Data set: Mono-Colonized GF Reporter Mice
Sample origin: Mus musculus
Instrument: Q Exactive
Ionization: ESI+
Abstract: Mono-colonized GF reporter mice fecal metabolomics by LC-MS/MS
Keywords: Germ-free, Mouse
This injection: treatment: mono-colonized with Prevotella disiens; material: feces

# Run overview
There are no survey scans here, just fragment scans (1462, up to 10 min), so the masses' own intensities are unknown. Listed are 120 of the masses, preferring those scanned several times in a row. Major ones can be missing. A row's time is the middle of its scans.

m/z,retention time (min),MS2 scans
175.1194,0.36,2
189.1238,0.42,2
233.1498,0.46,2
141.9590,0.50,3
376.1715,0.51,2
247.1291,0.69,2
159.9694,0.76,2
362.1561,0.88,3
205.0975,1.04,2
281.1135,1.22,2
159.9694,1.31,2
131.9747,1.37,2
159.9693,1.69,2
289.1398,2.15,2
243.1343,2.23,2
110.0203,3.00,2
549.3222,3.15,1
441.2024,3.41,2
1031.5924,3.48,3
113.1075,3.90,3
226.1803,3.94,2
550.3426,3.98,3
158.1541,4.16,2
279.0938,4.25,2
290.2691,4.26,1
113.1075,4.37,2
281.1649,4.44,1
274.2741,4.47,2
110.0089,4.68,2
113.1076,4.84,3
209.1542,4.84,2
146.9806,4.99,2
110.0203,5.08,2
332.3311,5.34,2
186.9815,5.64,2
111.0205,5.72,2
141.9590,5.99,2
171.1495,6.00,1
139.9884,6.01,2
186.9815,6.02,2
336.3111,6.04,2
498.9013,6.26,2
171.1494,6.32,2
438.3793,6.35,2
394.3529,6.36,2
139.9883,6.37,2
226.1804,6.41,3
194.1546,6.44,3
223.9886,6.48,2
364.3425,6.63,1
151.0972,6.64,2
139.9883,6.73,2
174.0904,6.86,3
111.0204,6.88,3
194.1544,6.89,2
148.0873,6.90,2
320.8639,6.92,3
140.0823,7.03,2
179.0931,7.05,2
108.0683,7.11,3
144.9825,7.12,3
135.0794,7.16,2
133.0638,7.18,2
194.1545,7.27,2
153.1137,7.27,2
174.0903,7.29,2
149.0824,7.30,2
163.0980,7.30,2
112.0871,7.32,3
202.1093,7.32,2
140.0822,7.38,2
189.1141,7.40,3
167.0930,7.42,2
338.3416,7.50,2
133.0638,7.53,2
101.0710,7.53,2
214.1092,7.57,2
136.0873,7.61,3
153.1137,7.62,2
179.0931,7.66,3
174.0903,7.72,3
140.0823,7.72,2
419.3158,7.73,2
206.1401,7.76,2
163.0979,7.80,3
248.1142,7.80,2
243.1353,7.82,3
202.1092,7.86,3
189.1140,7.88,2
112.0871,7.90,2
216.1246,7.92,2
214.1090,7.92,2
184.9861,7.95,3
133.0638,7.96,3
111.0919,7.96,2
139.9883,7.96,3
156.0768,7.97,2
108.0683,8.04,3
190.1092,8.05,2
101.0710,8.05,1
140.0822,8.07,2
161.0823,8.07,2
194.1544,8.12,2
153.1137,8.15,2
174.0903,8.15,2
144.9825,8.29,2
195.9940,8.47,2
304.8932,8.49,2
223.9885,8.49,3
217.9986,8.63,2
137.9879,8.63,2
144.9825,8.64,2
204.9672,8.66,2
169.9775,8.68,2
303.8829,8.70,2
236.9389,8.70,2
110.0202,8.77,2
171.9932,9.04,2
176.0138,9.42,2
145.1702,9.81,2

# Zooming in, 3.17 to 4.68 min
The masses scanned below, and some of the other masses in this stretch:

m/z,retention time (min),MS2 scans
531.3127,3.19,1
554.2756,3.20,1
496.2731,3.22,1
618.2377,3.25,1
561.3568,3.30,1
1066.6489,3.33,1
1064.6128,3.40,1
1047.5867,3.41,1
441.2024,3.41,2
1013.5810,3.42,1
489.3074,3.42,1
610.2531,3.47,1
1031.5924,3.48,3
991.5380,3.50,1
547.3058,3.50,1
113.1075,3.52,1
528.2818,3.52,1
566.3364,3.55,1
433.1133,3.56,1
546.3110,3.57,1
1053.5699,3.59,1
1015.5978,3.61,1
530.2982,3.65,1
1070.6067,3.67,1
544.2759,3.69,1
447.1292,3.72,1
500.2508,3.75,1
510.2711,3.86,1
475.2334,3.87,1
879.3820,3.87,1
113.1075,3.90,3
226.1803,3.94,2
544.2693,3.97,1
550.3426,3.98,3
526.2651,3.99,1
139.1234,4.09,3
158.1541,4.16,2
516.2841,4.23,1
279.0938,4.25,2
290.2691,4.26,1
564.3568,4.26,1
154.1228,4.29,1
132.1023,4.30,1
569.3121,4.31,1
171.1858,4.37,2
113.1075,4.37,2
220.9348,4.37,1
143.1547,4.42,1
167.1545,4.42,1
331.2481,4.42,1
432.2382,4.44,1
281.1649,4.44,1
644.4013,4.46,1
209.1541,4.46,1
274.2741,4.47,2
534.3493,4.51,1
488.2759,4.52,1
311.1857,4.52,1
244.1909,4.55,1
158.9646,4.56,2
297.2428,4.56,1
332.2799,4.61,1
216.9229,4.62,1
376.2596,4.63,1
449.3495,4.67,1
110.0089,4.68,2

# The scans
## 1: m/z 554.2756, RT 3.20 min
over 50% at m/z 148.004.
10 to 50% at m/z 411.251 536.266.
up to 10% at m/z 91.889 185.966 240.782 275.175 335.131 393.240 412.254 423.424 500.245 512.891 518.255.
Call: Ion C26H45NNaO8S+, likely [M+Na]+ of C26H45NO8S; structure open. Likely class: Steroids and steroid derivatives.
Candidates for C26H45NO8S [M+Na]+, with the chance of each:
- CC(CCC(=O)NCCS(=O)(=O)O)C1CCC2C3C(O)C(O)C4CC(O)CCC4(C)C3CC(O)C12C (in silico), p=0.08
- CC(CCC(=O)NCCS(=O)(=O)O)C1CCC2C3C(O)CC4C(O)C(O)CCC4(C)C3CC(O)C12C, p=0.04
- none of these, p=0.88
Annotated peaks:
- 536.266: C26H43NNaO7S+ (H2O lost)
- 148.004: C2H7NNaO3S+

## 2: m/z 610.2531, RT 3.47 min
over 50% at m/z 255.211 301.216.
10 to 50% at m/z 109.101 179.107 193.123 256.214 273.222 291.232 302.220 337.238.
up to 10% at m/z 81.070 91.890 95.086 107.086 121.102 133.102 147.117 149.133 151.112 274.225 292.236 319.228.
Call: Ion C26H44NO13S+, likely [M+NH4]+ of C26H40O13S; structure open.
Annotated peaks:
- 337.238: C20H33O4+
- 319.228: C20H31O3+
- 301.216: C20H29O2+
- 291.232: C19H31O2+
- 273.222: C19H29O+
- 255.211: C19H27+
- 193.123: C12H17O2+
- 179.107: C11H15O2+
- 151.112: C10H15O+
- 149.133: C11H17+
- 147.117: C11H15+
- 133.102: C10H13+
- 121.102: C9H13+
- 109.101: C8H13+
- 107.086: C8H11+
- 95.086: C7H11+
- 81.070: C6H9+

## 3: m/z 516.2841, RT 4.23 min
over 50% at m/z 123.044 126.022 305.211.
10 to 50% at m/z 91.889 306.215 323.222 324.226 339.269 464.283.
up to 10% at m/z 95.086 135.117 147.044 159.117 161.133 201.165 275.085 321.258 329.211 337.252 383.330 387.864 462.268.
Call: Ion C25H42NO10+, likely [M+NH4]+ of C25H38O10; structure open. A better scan would help confirm this.
Annotated peaks:
- 462.268: C22H40NO9+ (C3H2O lost)
- 339.269: C24H35O+
- 337.252: C24H33O+
- 323.222: C19H31O4+ (C6H11NO6 lost)
- 321.258: C24H33+
- 305.211: C19H29O3+
- 201.165: C15H21+
- 161.133: C12H17+
- 159.117: C12H15+
- 147.044: C9H7O2+
- 135.117: C10H15+
- 123.044: C7H7O2+
- 95.086: C7H11+

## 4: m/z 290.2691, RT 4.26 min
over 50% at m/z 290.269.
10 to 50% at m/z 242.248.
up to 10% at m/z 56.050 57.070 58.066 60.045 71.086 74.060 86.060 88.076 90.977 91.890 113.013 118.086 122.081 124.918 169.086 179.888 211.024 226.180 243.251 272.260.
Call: Ion C16H36NO3+, likely [M+H]+ of C16H35NO3; structure open. Likely class: Organonitrogen compounds.
Candidates for C16H35NO3 [M+H]+, with the chance of each:
- N,N-bis(2-hydroxyethyl)dodecan-1-amine oxide, CCCCCCCCCCCC[N+]([O-])(CCO)CCO, p=0.49
- none of these, p=0.51
Annotated peaks:
- 290.269: C16H36NO3+ (precursor)
- 272.260: C16H34NO2+ (H2O lost)
- 242.248: C15H32NO+ (CH4O2 lost)
- 122.081: C4H12NO3+ (C12H24 lost)
- 118.086: C5H12NO2+ (C11H24O lost)
- 88.076: C4H10NO+
- 86.060: C4H8NO+
- 74.060: C3H8NO+
- 71.086: C5H11+
- 60.045: C2H6NO+
- 58.066: C3H8N+
- 57.070: C4H9+
- 56.050: C3H6N+

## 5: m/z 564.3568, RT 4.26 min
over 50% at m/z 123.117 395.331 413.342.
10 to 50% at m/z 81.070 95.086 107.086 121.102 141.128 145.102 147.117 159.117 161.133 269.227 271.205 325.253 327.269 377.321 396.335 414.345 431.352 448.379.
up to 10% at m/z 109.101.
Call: Ion C28H54NO8S+, likely [M+NH4]+ of C28H50O8S; structure open.

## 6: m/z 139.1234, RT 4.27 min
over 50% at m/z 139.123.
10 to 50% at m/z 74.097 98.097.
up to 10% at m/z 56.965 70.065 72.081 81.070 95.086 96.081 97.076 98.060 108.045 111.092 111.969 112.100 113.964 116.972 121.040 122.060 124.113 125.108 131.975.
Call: Best ion formula, uncertain: C8H15N2+. This spectrum alone may not be enough to confirm it.
Annotated peaks:
- 139.123: C8H15N2+ (precursor)
- 125.108: C7H13N2+ (CH2 lost)
- 111.092: C6H11N2+ (C2H4 lost)
- 98.097: C6H12N+ (C2H3N lost)
- 97.076: C5H9N2+ (C3H6 lost)
- 96.081: C6H10N+ (C2H5N lost)
- 95.086: C7H11+ (CH4N2 lost)
- 81.070: C6H9+ (C2H6N2 lost)
- 74.097: C4H12N+ (C4H3N lost)
- 72.081: C4H10N+ (C4H5N lost)
- 70.065: C4H8N+ (C4H7N lost)

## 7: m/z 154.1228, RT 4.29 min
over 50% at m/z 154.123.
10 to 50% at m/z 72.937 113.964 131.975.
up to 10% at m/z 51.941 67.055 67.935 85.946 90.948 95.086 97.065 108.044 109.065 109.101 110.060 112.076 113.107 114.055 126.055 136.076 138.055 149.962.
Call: Best ion formula, uncertain: C9H16NO+. A better scan would help confirm this.

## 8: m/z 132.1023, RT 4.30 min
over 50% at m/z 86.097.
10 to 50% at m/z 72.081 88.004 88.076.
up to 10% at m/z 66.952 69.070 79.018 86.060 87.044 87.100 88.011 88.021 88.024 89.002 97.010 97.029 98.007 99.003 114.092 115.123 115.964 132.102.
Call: [M+H]+ of C6H13NO2; a weak lead is Leucine, CC(C)CC(N)C(=O)O or something close to it. Likely class: Carboxylic acids and derivatives.
Annotated peaks:
- 132.102: C6H14NO2+ (precursor)
- 88.076: C4H10NO+ (C2H4O lost)
- 86.097: C5H12N+ (CH2O2 lost)
- 86.060: C4H8NO+ (C2H6O lost)
- 72.081: C4H10N+ (C2H4O2 lost)

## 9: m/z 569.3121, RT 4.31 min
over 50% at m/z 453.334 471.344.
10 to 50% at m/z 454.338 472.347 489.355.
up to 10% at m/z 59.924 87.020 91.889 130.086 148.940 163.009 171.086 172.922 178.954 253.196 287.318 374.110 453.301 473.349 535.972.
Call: Comes out with scan 5, and together they fit one molecule, C28H50O8S, as [M+NH4]+ there and [M+Na]+ here. The ion is then C28H50NaO8S+.

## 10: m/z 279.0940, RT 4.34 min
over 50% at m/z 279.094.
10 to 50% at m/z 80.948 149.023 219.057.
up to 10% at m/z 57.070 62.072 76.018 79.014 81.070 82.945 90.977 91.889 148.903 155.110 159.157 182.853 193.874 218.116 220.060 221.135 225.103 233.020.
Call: Best ion formula, uncertain: C18H16OP+. A better scan would help confirm this.

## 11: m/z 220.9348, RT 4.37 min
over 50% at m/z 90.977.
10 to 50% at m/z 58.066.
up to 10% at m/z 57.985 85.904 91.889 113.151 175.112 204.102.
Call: Reads as inorganic or metal-containing ion.

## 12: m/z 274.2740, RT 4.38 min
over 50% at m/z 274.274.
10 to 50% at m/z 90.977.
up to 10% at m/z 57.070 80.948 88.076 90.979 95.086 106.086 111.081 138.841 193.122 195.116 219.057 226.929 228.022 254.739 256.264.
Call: Best ion formula, uncertain: C16H36NO2+.

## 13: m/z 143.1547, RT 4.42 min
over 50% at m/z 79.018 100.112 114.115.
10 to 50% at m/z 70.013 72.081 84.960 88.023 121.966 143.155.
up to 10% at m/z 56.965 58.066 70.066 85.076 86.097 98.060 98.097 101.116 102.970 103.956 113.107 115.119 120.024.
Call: Ion C8H19N2+, likely [M+H]+ of C8H18N2; structure open.
Annotated peaks:
- 143.155: C8H19N2+ (precursor)
- 113.107: C6H13N2+ (C2H6 lost)
- 100.112: C6H14N+ (C2H5N lost)
- 98.097: C6H12N+ (C2H7N lost)
- 86.097: C5H12N+ (C3H7N lost)
- 85.076: C4H9N2+ (C4H10 lost)
- 72.081: C4H10N+ (C4H9N lost)
- 58.066: C3H8N+ (C5H11N lost)

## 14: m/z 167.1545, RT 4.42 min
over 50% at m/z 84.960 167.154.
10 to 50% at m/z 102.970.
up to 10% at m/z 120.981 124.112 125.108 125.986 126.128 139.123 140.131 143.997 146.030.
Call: Best ion formula, uncertain: C10H19N2+. This spectrum alone may not be enough to confirm it. Much of the strong signal is not assigned to this ion.

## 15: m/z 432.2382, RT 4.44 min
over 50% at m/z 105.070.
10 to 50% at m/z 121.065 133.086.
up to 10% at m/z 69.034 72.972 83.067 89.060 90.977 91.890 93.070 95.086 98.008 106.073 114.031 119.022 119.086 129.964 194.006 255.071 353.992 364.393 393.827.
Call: Best ion formula, uncertain: C24H34NO6+.
Candidates for C24H30O6 [M+NH4]+, with the chance of each:
- Cc1ccc(C2OC3COC(c4ccc(C(C)C)cc4)OC3C(C(O)CO)O2)cc1 (in silico), p=0.11
- none of these, p=0.89
Annotated peaks:
- 121.065: C8H9O+
- 119.086: C9H11+
- 105.070: C8H9+
- 95.086: C7H11+
- 93.070: C7H9+
- 69.034: C4H5O+

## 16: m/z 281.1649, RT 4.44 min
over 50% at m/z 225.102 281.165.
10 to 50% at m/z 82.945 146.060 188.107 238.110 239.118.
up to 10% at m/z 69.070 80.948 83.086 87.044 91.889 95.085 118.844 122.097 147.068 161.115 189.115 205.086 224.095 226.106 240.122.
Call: Best ion formula, uncertain: C18H21N2O+.
Annotated peaks:
- 281.165: C18H21N2O+ (precursor)
- 239.118: C15H15N2O+ (C3H6 lost)
- 238.110: C15H14N2O+•
- 225.102: C14H13N2O+ (C4H8 lost)
- 224.095: C14H12N2O+•
- 189.115: C12H15NO+•
- 188.107: C12H14NO+ (C6H7N lost)
- 147.068: C9H9NO+•
- 146.060: C9H8NO+ (C9H13N lost)
- 122.097: C8H12N+ (C10H9NO lost)
- 95.085: C7H11+ (C11H10N2O lost)
- 83.086: C6H11+ (C12H10N2O lost)

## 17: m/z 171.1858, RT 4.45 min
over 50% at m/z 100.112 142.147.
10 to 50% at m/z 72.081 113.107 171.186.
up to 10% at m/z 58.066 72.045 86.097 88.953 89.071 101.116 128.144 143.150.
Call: Ion C10H23N2+, likely [M+H]+ of C10H22N2; structure open.
Candidates for C10H22N2 [M+H]+, with the chance of each:
- N,N,N',N'-tetraethylethene-1,2-diamine, CCN(C=CN(CC)CC)CC, p=0.17
- none of these, p=0.83
Annotated peaks:
- 171.186: C10H23N2+ (precursor)
- 128.144: C8H18N+ (C2H5N lost)
- 113.107: C6H13N2+ (C4H10 lost)
- 100.112: C6H14N+ (C4H9N lost)
- 86.097: C5H12N+ (C5H11N lost)
- 72.081: C4H10N+ (C6H13N lost)

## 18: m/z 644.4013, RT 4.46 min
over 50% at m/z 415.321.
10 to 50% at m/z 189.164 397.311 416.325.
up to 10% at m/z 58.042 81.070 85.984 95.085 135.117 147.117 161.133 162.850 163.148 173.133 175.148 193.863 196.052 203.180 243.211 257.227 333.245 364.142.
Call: Ion C33H58NO11+, likely [M+NH4]+ of C33H54O11; structure open. Likely class: Steroids and steroid derivatives.
Annotated peaks:
- 415.321: C27H43O3+
- 257.227: C19H29+
- 243.211: C18H27+
- 203.180: C15H23+
- 189.164: C14H21+
- 175.148: C13H19+
- 173.133: C13H17+
- 163.148: C12H19+
- 161.133: C12H17+
- 147.117: C11H15+
- 135.117: C10H15+
- 95.085: C7H11+
- 81.070: C6H9+

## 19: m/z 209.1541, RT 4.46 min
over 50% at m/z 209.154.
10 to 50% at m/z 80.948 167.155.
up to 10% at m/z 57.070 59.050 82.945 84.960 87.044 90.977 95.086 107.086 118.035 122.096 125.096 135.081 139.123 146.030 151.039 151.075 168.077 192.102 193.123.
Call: The ion is C13H21O2+. A better scan would help confirm this.

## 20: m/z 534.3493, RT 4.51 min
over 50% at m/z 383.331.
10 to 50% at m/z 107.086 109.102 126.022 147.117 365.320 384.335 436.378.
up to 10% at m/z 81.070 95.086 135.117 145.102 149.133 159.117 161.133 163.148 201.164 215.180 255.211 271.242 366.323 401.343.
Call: Low-mass fragments fit 163.148 C12H19+, 161.133 C12H17+, 159.117 C12H15+, 149.133 C11H17+, 147.117 C11H15+, 145.102 C11H13+, 135.117 C10H15+, 109.102 C8H13+, 107.086 C8H11+, 95.086 C7H11+, 81.070 C6H9+.

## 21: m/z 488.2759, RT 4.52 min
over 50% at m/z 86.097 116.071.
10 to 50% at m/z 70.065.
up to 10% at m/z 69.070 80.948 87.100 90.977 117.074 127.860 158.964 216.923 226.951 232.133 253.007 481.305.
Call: Best ion formula, uncertain: C26H38N3O6+. Likely class: Carboxylic acids and derivatives.
Annotated peaks:
- 116.071: C5H10NO2+
- 86.097: C5H12N+
- 70.065: C4H8N+
- 69.070: C5H9+

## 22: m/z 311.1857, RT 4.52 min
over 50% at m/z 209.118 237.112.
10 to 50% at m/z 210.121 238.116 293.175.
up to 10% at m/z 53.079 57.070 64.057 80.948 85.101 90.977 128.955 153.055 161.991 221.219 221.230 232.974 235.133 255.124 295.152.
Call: Ion C17H27O5+, likely [M+H]+ of C17H26O5; structure open.
Annotated peaks:
- 293.175: C17H25O4+ (H2O lost)
- 255.124: C13H19O5+ (C4H8 lost)
- 237.112: C13H17O4+ (C4H10O lost)
- 235.133: C14H19O3+ (C3H8O2 lost)
- 209.118: C12H17O3+ (C5H10O2 lost)
- 153.055: C8H9O3+ (C9H18O2 lost)
- 85.101: C6H13+
- 57.070: C4H9+

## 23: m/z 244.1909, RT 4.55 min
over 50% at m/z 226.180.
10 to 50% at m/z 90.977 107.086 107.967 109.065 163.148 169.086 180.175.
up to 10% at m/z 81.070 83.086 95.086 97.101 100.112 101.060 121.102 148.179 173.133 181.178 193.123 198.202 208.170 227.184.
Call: Tentative: N-Undecanoylglycine (C13H25NO3, [M+H]+), CCCCCCCCCCC(=O)NCC(=O)O, or a close isomer. Branching and double-bond position are not determined by this spectrum. Class: Organic acids and derivatives / Carboxylic acids and derivatives.
Annotated peaks:
- 226.180: C13H24NO2+ (H2O lost)
- 180.175: C12H22N+ (CH2O2 + H2O lost)
- 173.133: C13H17+
- 163.148: C12H19+
- 121.102: C9H13+
- 107.086: C8H11+
- 97.101: C7H13+ (C6H13NO3 lost)
- 95.086: C7H11+ (C6H15NO3 lost)
- 83.086: C6H11+ (C7H15NO3 lost)
- 81.070: C6H9+ (C7H17NO3 lost)

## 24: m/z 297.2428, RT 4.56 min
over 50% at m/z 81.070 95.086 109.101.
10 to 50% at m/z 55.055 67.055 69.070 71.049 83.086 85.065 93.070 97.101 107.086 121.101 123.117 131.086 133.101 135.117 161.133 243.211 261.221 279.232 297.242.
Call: A weak lead: FA 18:1;O2, C18H34O4, [M+H-H2O]+.
Annotated peaks:
- 297.242: C18H33O3+ (precursor)
- 279.232: C18H31O2+ (H2O lost)
- 261.221: C18H29O+ (2 H2O lost)
- 243.211: C18H27+ (3 H2O lost)
- 161.133: C12H17+
- 135.117: C10H15+ (C8H18O3 lost)
- 133.101: C10H13+
- 131.086: C10H11+
- 123.117: C9H15+ (C9H18O3 lost)
- 121.101: C9H13+ (C9H20O3 lost)
- 109.101: C8H13+ (C10H20O3 lost)
- 107.086: C8H11+ (C10H22O3 lost)
- 97.101: C7H13+
- 95.086: C7H11+
- 93.070: C7H9+
- 85.065: C5H9O+
- 83.086: C6H11+
- 81.070: C6H9+
- 71.049: C4H7O+
- 69.070: C5H9+
- 67.055: C5H7+
- 55.055: C4H7+

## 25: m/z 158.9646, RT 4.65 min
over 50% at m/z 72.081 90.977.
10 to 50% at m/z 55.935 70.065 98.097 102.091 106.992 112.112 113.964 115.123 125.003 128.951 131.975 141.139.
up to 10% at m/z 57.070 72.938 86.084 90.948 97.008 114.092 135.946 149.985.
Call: Unassigned.

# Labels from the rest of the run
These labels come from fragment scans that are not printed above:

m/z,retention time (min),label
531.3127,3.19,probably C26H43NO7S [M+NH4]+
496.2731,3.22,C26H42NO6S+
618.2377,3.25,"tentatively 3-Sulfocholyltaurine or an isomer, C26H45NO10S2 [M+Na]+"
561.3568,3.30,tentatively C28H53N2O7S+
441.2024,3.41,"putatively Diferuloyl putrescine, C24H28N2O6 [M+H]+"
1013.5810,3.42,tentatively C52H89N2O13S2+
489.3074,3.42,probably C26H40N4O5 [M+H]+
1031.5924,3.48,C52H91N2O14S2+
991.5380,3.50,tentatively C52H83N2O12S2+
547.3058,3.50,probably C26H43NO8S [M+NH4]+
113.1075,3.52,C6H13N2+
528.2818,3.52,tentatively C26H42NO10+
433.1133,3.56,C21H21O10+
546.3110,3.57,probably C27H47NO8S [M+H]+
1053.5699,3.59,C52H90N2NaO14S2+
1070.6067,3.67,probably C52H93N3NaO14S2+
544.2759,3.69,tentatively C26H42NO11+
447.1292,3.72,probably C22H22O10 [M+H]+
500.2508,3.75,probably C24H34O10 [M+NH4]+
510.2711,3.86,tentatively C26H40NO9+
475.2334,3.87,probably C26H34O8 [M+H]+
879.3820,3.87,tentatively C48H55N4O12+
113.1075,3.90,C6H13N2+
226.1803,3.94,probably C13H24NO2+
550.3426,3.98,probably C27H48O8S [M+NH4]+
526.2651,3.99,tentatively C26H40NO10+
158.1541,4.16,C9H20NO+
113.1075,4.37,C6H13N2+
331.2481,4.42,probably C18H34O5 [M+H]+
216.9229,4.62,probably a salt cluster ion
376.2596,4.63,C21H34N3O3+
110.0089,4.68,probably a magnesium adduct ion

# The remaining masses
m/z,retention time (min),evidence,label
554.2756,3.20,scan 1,probably C26H45NO8S [M+Na]+
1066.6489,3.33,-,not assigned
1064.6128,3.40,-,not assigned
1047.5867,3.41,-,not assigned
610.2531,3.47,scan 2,probably C26H40O13S [M+NH4]+
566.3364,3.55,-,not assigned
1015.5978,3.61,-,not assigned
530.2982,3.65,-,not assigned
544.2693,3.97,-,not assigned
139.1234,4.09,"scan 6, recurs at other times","tentatively C8H15N2+ (perhaps background, or a peak's tail)"
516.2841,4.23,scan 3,probably C25H38O10 [M+NH4]+
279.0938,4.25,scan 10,tentatively C18H16OP+
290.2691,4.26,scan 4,probably C16H35NO3 [M+H]+
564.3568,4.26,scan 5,probably C28H50O8S [M+NH4]+
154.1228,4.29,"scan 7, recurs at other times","tentatively C9H16NO+ (perhaps background, or a peak's tail)"
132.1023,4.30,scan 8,"tentatively Leucine or an isomer, C6H13NO2 [M+H]+"
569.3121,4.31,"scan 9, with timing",probably [M+Na]+ of the molecule that gives 564.3568 (C28H50O8S)
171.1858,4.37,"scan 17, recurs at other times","probably C10H22N2 [M+H]+ (perhaps background, or a peak's tail)"
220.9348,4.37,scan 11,probably an inorganic or metal-containing ion
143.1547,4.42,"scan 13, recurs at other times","probably C8H18N2 [M+H]+ (perhaps background, or a peak's tail)"
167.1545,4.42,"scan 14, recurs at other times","tentatively C10H19N2+ (the spectrum may be mixed) (perhaps background, or a peak's tail)"
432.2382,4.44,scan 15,tentatively C24H34NO6+
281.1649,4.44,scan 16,tentatively C18H21N2O+
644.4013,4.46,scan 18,probably C33H54O11 [M+NH4]+
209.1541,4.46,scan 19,probably C13H21O2+
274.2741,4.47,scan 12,tentatively C16H36NO2+
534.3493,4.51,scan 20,not assigned
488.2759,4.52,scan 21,tentatively C26H38N3O6+
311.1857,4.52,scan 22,probably C17H26O5 [M+H]+
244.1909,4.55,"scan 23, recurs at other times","tentatively N-Undecanoylglycine or an isomer, C13H25NO3 [M+H]+ (perhaps background, or a peak's tail)"
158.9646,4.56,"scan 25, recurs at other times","not assigned (perhaps background, or a peak's tail)"
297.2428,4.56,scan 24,"tentatively FA 18:1;O2, C18H34O4 [M+H-H2O]+"
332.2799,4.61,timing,probably [M+NH4]+ of the molecule that gives 297.2428 (tentatively FA 18:1;O2)
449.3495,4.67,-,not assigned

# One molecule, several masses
- At 4.26 min, 2 masses probably come from one molecule, C28H50O8S: 564.3568 [M+NH4]+ and 569.3121 [M+Na]+.
- At 4.56 min, 2 masses probably come from one molecule, tentatively FA 18:1;O2 (C18H34O4): 297.2428 [M+H-H2O]+ and 332.2799 [M+NH4]+.